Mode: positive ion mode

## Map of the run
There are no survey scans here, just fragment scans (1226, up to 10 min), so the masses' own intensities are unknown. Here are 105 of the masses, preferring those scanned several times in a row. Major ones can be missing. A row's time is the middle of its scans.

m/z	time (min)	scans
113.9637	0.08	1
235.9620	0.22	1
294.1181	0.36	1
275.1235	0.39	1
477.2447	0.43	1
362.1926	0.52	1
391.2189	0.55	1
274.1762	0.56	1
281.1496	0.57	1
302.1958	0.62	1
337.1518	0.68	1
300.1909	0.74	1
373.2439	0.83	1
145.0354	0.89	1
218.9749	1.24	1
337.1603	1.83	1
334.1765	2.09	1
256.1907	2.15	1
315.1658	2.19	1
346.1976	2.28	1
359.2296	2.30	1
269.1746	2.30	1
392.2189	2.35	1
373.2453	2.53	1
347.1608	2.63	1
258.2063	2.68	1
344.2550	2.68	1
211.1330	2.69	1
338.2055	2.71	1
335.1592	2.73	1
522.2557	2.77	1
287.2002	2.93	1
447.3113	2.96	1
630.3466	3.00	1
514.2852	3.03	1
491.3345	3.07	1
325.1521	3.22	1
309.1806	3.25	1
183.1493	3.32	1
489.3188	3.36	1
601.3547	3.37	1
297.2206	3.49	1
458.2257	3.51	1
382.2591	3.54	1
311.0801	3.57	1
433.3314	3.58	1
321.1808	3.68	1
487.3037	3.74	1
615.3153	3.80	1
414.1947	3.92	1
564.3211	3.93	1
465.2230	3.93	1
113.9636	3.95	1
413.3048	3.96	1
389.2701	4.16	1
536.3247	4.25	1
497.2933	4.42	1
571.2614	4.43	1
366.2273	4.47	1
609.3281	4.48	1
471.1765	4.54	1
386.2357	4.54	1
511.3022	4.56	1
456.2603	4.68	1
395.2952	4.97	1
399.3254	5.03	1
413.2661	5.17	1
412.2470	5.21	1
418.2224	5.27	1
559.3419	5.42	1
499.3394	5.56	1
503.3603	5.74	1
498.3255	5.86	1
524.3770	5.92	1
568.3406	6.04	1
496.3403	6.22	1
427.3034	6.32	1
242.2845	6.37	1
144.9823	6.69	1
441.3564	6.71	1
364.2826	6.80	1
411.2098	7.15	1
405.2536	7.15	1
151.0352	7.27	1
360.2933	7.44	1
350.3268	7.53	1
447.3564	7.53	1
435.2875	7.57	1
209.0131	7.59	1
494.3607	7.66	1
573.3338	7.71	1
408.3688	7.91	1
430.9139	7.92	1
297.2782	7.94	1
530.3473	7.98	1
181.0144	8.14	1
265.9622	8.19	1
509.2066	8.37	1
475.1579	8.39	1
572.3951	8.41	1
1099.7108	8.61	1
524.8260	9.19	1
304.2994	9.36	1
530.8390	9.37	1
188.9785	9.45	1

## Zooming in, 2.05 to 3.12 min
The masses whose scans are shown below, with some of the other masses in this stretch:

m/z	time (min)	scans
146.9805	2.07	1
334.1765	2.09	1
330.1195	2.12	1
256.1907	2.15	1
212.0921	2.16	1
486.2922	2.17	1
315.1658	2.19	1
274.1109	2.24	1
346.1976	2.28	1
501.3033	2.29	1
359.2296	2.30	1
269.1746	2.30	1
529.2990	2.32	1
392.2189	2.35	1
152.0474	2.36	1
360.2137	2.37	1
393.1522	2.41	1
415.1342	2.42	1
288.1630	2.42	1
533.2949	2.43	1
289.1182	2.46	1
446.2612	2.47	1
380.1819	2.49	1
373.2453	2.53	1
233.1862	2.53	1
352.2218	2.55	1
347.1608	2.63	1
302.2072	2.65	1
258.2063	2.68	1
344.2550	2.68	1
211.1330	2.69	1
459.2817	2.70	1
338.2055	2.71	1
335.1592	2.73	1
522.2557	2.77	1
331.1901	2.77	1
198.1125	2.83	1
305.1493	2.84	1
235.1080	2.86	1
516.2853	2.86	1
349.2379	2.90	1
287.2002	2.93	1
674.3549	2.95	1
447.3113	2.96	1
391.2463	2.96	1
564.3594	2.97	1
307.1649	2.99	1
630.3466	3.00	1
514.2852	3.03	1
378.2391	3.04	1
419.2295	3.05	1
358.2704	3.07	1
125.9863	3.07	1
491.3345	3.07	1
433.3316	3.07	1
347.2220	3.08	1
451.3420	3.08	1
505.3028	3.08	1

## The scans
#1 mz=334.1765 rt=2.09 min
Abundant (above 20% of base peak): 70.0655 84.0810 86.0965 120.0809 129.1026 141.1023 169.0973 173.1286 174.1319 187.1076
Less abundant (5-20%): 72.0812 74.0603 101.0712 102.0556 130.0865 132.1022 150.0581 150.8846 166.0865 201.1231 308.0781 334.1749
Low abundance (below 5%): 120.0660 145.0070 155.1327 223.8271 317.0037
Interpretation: C17H24N3O4+; most likely C17H23N3O4 as [M+H]+. No structure assigned. Confidence 0.96.
Possible structures for C17H23N3O4 [M+H]+ (probability):
Pro-Ala-Phe, CC(NC(=O)C1CCCN1)C(=O)NC(Cc1ccccc1)C(=O)O: 0.45
Ala-Pro-Phe, CC(N)C(=O)N1CCCC1C(=O)NC(Cc1ccccc1)C(=O)O: 0.11
Ala-Phe-Pro, CC(N)C(=O)NC(Cc1ccccc1)C(=O)N1CCCC1C(=O)O: 0.03
not listed: 0.41
Peak assignments:
70.0655 = C4H8N+
72.0812 = C4H10N+
74.0603 = C3H8NO+
84.0810 = C5H10N+
86.0965 = C5H12N+
101.0712 = C4H9N2O+
102.0556 = C4H8NO2+
120.0660 = C4H10NO3+
120.0809 = C8H10N+
129.1026 = C6H13N2O+
130.0865 = C6H12NO2+
132.1022 = C6H14NO2+
141.1023 = C7H13N2O+
166.0865 = C9H12NO2+
169.0973 = C8H13N2O2+
173.1286 = C8H17N2O2+
187.1076 = C8H15N2O3+
201.1231 = C9H17N2O3+
334.1749 = C17H24N3O4+ precursor

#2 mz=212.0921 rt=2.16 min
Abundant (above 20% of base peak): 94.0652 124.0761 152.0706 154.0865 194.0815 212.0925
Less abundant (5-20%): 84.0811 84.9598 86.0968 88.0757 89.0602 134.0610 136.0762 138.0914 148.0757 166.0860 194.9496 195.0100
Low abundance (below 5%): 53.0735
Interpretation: C10H14NO4+; most likely C10H13NO4 as [M+H]+. No structure assigned. Confidence 0.97.
Peak assignments:
84.0811 = C5H10N+
88.0757 = C4H10NO+
89.0602 = C4H9O2+
94.0652 = C6H8N+
124.0761 = C7H10NO+
134.0610 = C8H8NO+
136.0762 = C8H10NO+
138.0914 = C8H12NO+
148.0757 = C9H10NO+
152.0706 = C8H10NO2+
154.0865 = C8H12NO2+
166.0860 = C9H12NO2+
194.0815 = C10H12NO3+
212.0925 = C10H14NO4+ precursor

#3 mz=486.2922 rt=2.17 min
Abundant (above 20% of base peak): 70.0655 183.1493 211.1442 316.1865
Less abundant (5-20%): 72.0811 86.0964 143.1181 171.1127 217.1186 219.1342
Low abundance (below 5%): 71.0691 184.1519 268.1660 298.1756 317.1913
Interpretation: C22H40N5O7+; most likely C22H39N5O7 as [M+H]+. No structure assigned. Confidence 0.99. Likely class: Polypeptides.
Peak assignments:
70.0655 = C4H8N+
72.0811 = C4H10N+
86.0964 = C5H12N+
143.1181 = C7H15N2O+
171.1127 = C8H15N2O2+
183.1493 = C10H19N2O+
211.1442 = C11H19N2O2+
217.1186 = C9H17N2O4+
219.1342 = C9H19N2O4+
316.1865 = C14H26N3O5+

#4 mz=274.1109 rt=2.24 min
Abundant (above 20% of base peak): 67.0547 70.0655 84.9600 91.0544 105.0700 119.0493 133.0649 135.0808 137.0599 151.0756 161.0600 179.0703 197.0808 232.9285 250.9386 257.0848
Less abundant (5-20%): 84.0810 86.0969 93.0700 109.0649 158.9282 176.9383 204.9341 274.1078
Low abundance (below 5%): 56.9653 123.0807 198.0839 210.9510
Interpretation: Ion formula C12H20NO4S+; adduct and structure open. Confidence 0.92.
Peak assignments:
67.0547 = C5H7+
70.0655 = C4H8N+
84.0810 = C5H10N+
86.0969 = C5H12N+
91.0544 = C7H7+
93.0700 = C7H9+
105.0700 = C8H9+
109.0649 = C7H9O+
119.0493 = C8H7O+
123.0807 = C8H11O+
133.0649 = C9H9O+
135.0808 = C9H11O+
137.0599 = C8H9O2+
151.0756 = C9H11O2+
161.0600 = C10H9O2+
179.0703 = C10H11O3+
197.0808 = C10H13O4+
257.0848 = C12H17O4S+
274.1078 = C12H20NO4S+ precursor

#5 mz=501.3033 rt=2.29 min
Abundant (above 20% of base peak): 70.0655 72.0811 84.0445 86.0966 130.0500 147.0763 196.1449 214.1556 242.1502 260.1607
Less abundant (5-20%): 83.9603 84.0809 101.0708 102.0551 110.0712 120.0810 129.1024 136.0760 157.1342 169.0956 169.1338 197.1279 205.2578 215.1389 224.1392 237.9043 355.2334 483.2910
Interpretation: C22H41N6O7+; most likely C22H40N6O7 as [M+H]+. No structure assigned. Confidence 0.98. Likely class: Polypeptides.
Peak assignments:
70.0655 = C4H8N+
72.0811 = C4H10N+
84.0445 = C4H6NO+
84.0809 = C5H10N+
86.0966 = C5H12N+
101.0708 = C4H9N2O+
102.0551 = C4H8NO2+
110.0712 = C5H8N3+
120.0810 = C8H10N+
129.1024 = C6H13N2O+
130.0500 = C5H8NO3+
136.0760 = C8H10NO+
147.0763 = C5H11N2O3+
157.1342 = C8H17N2O+
169.1338 = C9H17N2O+
196.1449 = C10H18N3O+
197.1279 = C10H17N2O2+
214.1556 = C10H20N3O2+
215.1389 = C10H19N2O3+
224.1392 = C11H18N3O2+
242.1502 = C11H20N3O3+
260.1607 = C11H22N3O4+
355.2334 = C17H31N4O4+
483.2910 = C22H39N6O6+

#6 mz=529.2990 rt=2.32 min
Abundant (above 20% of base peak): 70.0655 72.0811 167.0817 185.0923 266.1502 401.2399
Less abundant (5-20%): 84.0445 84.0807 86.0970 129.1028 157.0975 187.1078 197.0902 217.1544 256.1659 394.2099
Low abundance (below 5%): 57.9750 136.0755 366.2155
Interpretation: C23H41N6O8+; most likely C23H40N6O8 as [M+H]+. No structure assigned. Confidence 0.91.
Peak assignments:
70.0655 = C4H8N+
72.0811 = C4H10N+
84.0445 = C4H6NO+
84.0807 = C5H10N+
86.0970 = C5H12N+
129.1028 = C6H13N2O+
136.0755 = C8H10NO+
157.0975 = C7H13N2O2+
167.0817 = C8H11N2O2+
185.0923 = C8H13N2O3+
187.1078 = C8H15N2O3+
217.1544 = C10H21N2O3+
256.1659 = C12H22N3O3+
266.1502 = C13H20N3O3+
394.2099 = C18H28N5O5+
401.2399 = C18H33N4O6+

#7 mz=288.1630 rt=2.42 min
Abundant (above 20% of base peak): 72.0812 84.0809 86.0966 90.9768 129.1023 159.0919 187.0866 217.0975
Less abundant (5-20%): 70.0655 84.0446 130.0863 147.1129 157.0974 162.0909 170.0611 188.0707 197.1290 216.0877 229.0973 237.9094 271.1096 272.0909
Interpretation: Small ions: 147.1129 C6H15N2O2+, 86.0966 C5H12N+, 84.0809 C5H10N+, 84.0446 C4H6NO+, 72.0812 C4H10N+, 70.0655 C4H8N+. Possible markers: 86.0966 (leucine or isoleucine immonium), 84.0809 (lysine or pipecolate immonium), 84.0446 (glutamate or glutamine fragment). No formula scored well. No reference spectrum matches.

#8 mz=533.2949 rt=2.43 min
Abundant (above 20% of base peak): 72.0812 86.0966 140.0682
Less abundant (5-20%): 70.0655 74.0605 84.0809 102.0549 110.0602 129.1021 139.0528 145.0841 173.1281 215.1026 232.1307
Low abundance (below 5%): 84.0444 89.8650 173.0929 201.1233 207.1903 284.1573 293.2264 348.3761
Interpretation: Small ions: 110.0602 C6H8NO+, 102.0549 C4H8NO2+, 86.0966 C5H12N+, 84.0809 C5H10N+, 74.0605 C3H8NO+, 72.0812 C4H10N+, 70.0655 C4H8N+. Possible markers: 86.0966 (leucine or isoleucine immonium), 84.0809 (lysine or pipecolate immonium), 70.0655 (proline immonium). No formula scored well. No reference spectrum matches.

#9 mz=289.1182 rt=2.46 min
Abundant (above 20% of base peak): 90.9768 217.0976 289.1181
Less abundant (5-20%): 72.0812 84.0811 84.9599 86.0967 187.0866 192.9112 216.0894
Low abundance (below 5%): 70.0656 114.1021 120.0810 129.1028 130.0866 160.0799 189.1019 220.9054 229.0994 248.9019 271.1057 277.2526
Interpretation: Ion formula C15H17N2O4+; adduct and structure open. Confidence 0.92.
Peak assignments:
70.0656 = C4H8N+
72.0812 = C4H10N+
84.0811 = C5H10N+
86.0967 = C5H12N+
120.0810 = C8H10N+
130.0866 = C6H12NO2+
187.0866 = C11H11N2O+
189.1019 = C11H13N2O+
216.0894 = C12H12N2O2+•
217.0976 = C12H13N2O2+
289.1181 = C15H17N2O4+ precursor

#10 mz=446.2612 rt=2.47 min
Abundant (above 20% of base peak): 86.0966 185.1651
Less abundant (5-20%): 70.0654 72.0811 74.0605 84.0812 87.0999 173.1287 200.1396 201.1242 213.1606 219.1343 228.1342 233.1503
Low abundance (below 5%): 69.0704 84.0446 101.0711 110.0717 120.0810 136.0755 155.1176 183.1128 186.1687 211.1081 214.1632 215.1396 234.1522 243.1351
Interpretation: C19H36N5O7+; most likely C19H35N5O7 as [M+H]+. No structure assigned. A better scan would help confirm this. Confidence 0.86.
Peak assignments:
70.0654 = C4H8N+
72.0811 = C4H10N+
74.0605 = C3H8NO+
84.0812 = C5H10N+
86.0966 = C5H12N+
173.1287 = C8H17N2O2+
185.1651 = C10H21N2O+
200.1396 = C9H18N3O2+
201.1242 = C9H17N2O3+
213.1606 = C11H21N2O2+
215.1396 = C10H19N2O3+
219.1343 = C9H19N2O4+
228.1342 = C10H18N3O3+
233.1503 = C10H21N2O4+

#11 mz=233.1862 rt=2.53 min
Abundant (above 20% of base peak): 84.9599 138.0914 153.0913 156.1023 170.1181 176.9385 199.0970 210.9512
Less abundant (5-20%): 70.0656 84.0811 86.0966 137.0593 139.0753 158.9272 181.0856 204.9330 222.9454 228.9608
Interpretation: Best ion formula, uncertain: C11H25N2O3+. Much of the strong signal is not assigned to this ion.

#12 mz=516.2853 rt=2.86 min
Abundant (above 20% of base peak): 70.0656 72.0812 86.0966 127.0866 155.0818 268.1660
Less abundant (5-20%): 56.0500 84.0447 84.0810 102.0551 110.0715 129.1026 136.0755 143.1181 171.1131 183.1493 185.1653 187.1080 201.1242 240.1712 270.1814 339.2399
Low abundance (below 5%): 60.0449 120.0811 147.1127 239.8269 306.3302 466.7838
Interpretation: Small ions: 171.1131 C8H15N2O2+, 155.0818 C7H11N2O2+, 143.1181 C7H15N2O+, 129.1026 C6H13N2O+, 102.0551 C4H8NO2+, 86.0966 C5H12N+, 84.0810 C5H10N+, 84.0447 C4H6NO+, 72.0812 C4H10N+, 70.0656 C4H8N+, 56.0500 C3H6N+. Possible markers: 86.0966 (leucine or isoleucine immonium), 70.0656 (proline immonium). Ranked ion formulas (unconfirmed): C31H38N3O4+ 0.12. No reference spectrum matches.

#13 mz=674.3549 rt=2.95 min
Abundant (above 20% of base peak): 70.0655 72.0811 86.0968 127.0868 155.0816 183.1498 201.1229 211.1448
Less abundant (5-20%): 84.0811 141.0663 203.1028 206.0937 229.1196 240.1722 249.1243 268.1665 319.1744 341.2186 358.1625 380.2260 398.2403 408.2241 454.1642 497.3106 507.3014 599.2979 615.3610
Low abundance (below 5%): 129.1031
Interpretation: Small ions: 127.0868 C6H11N2O+, 86.0968 C5H12N+, 84.0811 C5H10N+, 72.0811 C4H10N+, 70.0655 C4H8N+. Possible markers: 86.0968 (leucine or isoleucine immonium), 70.0655 (proline immonium). No formula scored well. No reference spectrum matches.

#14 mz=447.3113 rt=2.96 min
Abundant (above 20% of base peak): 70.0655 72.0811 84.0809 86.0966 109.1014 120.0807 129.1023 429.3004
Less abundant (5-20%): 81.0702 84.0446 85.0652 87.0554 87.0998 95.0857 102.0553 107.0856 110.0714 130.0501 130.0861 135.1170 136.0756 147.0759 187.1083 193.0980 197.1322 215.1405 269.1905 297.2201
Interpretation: Mass differences fit H2O to 429.3004. Small ions: 147.0759 C5H11N2O3+, 135.1170 C10H15+, 130.0501 C5H8NO3+, 120.0807 C8H10N+, 110.0714 C5H8N3+, 109.1014 C8H13+, 107.0856 C8H11+, 102.0553 C4H8NO2+, 95.0857 C7H11+, 87.0554 C3H7N2O+, 86.0966 C5H12N+, 85.0652 C5H9O+, 84.0809 C5H10N+, 84.0446 C4H6NO+, 81.0702 C6H9+, 72.0811 C4H10N+, 70.0655 C4H8N+. Possible markers: 120.0807 (phenylalanine immonium), 86.0966 (leucine or isoleucine immonium), 84.0809 (lysine or pipecolate immonium). No formula scored well. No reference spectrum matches.

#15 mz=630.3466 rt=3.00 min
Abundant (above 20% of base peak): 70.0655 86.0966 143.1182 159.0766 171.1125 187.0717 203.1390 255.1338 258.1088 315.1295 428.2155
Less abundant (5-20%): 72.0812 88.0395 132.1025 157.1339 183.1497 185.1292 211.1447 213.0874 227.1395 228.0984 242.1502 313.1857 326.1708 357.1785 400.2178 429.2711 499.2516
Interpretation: C27H48N7O10+; most likely C27H47N7O10 as [M+H]+. No structure assigned. Confidence 0.89.
Peak assignments:
70.0655 = C4H8N+
72.0812 = C4H10N+
86.0966 = C5H12N+
88.0395 = C3H6NO2+
132.1025 = C6H14NO2+
143.1182 = C7H15N2O+
157.1339 = C8H17N2O+
159.0766 = C6H11N2O3+
171.1125 = C8H15N2O2+
183.1497 = C10H19N2O+
185.1292 = C9H17N2O2+
187.0717 = C7H11N2O4+
203.1390 = C9H19N2O3+
211.1447 = C11H19N2O2+
213.0874 = C9H13N2O4+
227.1395 = C11H19N2O3+
242.1502 = C11H20N3O3+
255.1338 = C12H19N2O4+
326.1708 = C15H24N3O5+
428.2155 = C18H30N5O7+
499.2516 = C21H35N6O8+

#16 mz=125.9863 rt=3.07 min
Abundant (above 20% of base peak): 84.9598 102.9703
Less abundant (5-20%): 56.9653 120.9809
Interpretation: Probably not a sample metabolite as such: calcium adduct ion, CaC3H4NO2+. Confidence 0.65.

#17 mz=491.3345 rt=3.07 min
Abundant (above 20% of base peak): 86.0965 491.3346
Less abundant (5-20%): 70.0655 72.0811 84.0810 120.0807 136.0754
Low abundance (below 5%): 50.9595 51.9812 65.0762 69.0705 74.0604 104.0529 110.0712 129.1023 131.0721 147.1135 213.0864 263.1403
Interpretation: Small ions: 120.0807 C8H10N+, 110.0712 C5H8N3+, 86.0965 C5H12N+, 84.0810 C5H10N+, 74.0604 C3H8NO+, 72.0811 C4H10N+, 70.0655 C4H8N+, 69.0705 C5H9+. Possible markers: 120.0807 (phenylalanine immonium), 86.0965 (leucine or isoleucine immonium), 84.0810 (lysine or pipecolate immonium). Ranked ion formulas (unconfirmed): C25H43N6O4+ 0.11. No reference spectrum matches.

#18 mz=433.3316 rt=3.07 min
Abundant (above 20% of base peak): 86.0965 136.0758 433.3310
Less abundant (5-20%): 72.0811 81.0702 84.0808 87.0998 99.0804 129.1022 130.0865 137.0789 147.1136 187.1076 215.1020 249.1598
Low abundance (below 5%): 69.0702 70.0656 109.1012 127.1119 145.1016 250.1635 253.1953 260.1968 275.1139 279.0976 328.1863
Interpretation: Small ions: 130.0865 C6H12NO2+, 86.0965 C5H12N+, 84.0808 C5H10N+, 81.0702 C6H9+, 72.0811 C4H10N+. Possible markers: 86.0965 (leucine or isoleucine immonium). No formula scored well. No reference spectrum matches.

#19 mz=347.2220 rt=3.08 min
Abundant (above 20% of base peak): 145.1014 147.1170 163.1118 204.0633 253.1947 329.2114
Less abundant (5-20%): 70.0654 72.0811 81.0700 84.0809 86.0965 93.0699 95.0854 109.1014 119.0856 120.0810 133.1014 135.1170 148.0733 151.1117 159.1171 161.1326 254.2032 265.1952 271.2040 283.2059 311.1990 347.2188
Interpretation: Mass differences fit H2O to 329.2114. Small ions: 161.1326 C12H17+, 159.1171 C12H15+, 147.1170 C11H15+, 145.1014 C11H13+, 135.1170 C10H15+, 133.1014 C10H13+, 120.0810 C8H10N+, 119.0856 C9H11+, 109.1014 C8H13+, 95.0854 C7H11+, 93.0699 C7H9+, 86.0965 C5H12N+, 84.0809 C5H10N+, 81.0700 C6H9+, 72.0811 C4H10N+, 70.0654 C4H8N+. No formula scored well. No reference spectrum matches.

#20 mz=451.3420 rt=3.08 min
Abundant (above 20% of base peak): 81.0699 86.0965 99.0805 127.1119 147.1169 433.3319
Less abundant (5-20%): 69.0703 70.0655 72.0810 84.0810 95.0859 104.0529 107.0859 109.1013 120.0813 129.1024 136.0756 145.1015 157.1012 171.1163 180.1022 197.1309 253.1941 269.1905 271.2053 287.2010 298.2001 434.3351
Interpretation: Mass differences fit H2O to 433.3319. Ranked ion formulas (unconfirmed): C28H43N4O+ 0.60. Top candidate: [M+H]+ of C28H42N4O. Under C28H43N4O+: fragments: 433.3319 C28H41N4+, 271.2053 C19H27O+, 269.1905 C19H25O+, 253.1941 C19H25+, 171.1163 C13H15+, 157.1012 C12H13+, 147.1169 C11H15+, 145.1015 C11H13+, 136.0756 C8H10NO+, 129.1024 C6H13N2O+, 127.1119 C8H15O+, 120.0813 C8H10N+, 109.1013 C8H13+, 107.0859 C8H11+, 99.0805 C6H11O+, 95.0859 C7H11+, 86.0965 C5H12N+, 84.0810 C5H10N+, 81.0699 C6H9+, 72.0810 C4H10N+, 70.0655 C4H8N+, 69.0703 C5H9+. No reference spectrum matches.

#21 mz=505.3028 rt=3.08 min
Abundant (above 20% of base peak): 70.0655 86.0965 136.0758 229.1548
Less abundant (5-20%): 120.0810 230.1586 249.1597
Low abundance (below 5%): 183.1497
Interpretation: Tentatively CCC(C)C(NC(=O)C1CCCN1C(=O)C(NC(=O)C(N)Cc1ccc(O)cc1)C(C)CC)C(=O)O or a related isomer (C26H40N4O6, [M+H]+). Confidence 0.53.
Peak assignments:
70.0655 = C4H8N+
86.0965 = C5H12N+
120.0810 = C8H10N+
136.0758 = C8H10NO+
229.1548 = C11H21N2O3+
249.1597 = C14H21N2O2+

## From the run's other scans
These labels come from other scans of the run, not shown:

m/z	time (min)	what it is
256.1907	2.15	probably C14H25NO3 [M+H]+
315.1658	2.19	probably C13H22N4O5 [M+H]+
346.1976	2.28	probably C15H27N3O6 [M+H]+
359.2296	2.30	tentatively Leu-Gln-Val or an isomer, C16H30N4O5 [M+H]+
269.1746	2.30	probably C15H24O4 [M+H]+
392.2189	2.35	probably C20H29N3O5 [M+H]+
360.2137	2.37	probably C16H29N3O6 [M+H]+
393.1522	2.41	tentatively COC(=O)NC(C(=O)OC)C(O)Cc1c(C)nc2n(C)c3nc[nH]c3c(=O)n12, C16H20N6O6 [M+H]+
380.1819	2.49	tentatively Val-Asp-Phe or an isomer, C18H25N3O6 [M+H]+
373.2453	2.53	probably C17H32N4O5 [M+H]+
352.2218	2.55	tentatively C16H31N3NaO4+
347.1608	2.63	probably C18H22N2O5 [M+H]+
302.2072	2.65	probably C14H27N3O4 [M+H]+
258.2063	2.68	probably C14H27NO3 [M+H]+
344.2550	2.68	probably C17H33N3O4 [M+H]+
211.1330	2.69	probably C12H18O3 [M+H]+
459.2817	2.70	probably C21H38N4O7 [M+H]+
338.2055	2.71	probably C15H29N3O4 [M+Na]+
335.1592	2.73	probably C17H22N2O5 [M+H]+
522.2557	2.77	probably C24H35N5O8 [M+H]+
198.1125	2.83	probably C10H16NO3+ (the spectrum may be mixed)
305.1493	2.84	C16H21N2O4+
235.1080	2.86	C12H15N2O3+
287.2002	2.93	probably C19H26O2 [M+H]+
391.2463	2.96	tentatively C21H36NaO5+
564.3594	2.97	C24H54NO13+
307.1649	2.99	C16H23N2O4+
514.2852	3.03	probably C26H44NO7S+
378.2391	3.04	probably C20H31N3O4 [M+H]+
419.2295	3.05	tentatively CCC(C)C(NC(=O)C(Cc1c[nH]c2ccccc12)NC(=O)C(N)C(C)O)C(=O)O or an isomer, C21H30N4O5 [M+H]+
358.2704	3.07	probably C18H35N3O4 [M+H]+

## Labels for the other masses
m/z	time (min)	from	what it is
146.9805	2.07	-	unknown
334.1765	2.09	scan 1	probably C17H23N3O4 [M+H]+
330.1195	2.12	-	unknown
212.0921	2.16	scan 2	probably C10H13NO4 [M+H]+
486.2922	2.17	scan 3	probably C22H39N5O7 [M+H]+
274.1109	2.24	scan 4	C12H20NO4S+
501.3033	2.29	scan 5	probably C22H40N6O7 [M+H]+
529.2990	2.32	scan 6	probably C23H40N6O8 [M+H]+
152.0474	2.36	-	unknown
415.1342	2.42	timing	probably [M+Na]+ of the molecule that gives 393.1522 (C16H20N6O6)
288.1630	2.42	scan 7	unknown
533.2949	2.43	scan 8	unknown
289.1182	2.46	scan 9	C15H17N2O4+
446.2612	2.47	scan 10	probably C19H35N5O7 [M+H]+
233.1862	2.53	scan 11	tentatively C11H25N2O3+ (the spectrum may be mixed)
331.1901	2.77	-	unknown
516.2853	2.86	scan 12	unknown
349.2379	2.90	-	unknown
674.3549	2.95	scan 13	unknown
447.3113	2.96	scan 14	unknown
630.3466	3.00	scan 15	probably C27H47N7O10 [M+H]+
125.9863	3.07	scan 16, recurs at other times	probably a calcium adduct ion (perhaps background, or a peak's tail)
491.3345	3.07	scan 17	unknown
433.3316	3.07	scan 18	unknown
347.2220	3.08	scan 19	unknown
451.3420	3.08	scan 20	unknown
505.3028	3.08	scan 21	tentatively CCC(C)C(NC(=O)C1CCCN1C(=O)C(NC(=O)C(N)Cc1ccc(O)cc1)C(C)CC)C(=O)O or an isomer, C26H40N4O6 [M+H]+

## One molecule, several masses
- At 2.41 min, 2 masses probably come from one molecule, tentatively COC(=O)NC(C(=O)OC)C(O)Cc1c(C)nc2n(C)c3nc[nH]c3c(=O)n12 (C16H20N6O6): 393.1522 [M+H]+ and 415.1342 [M+Na]+.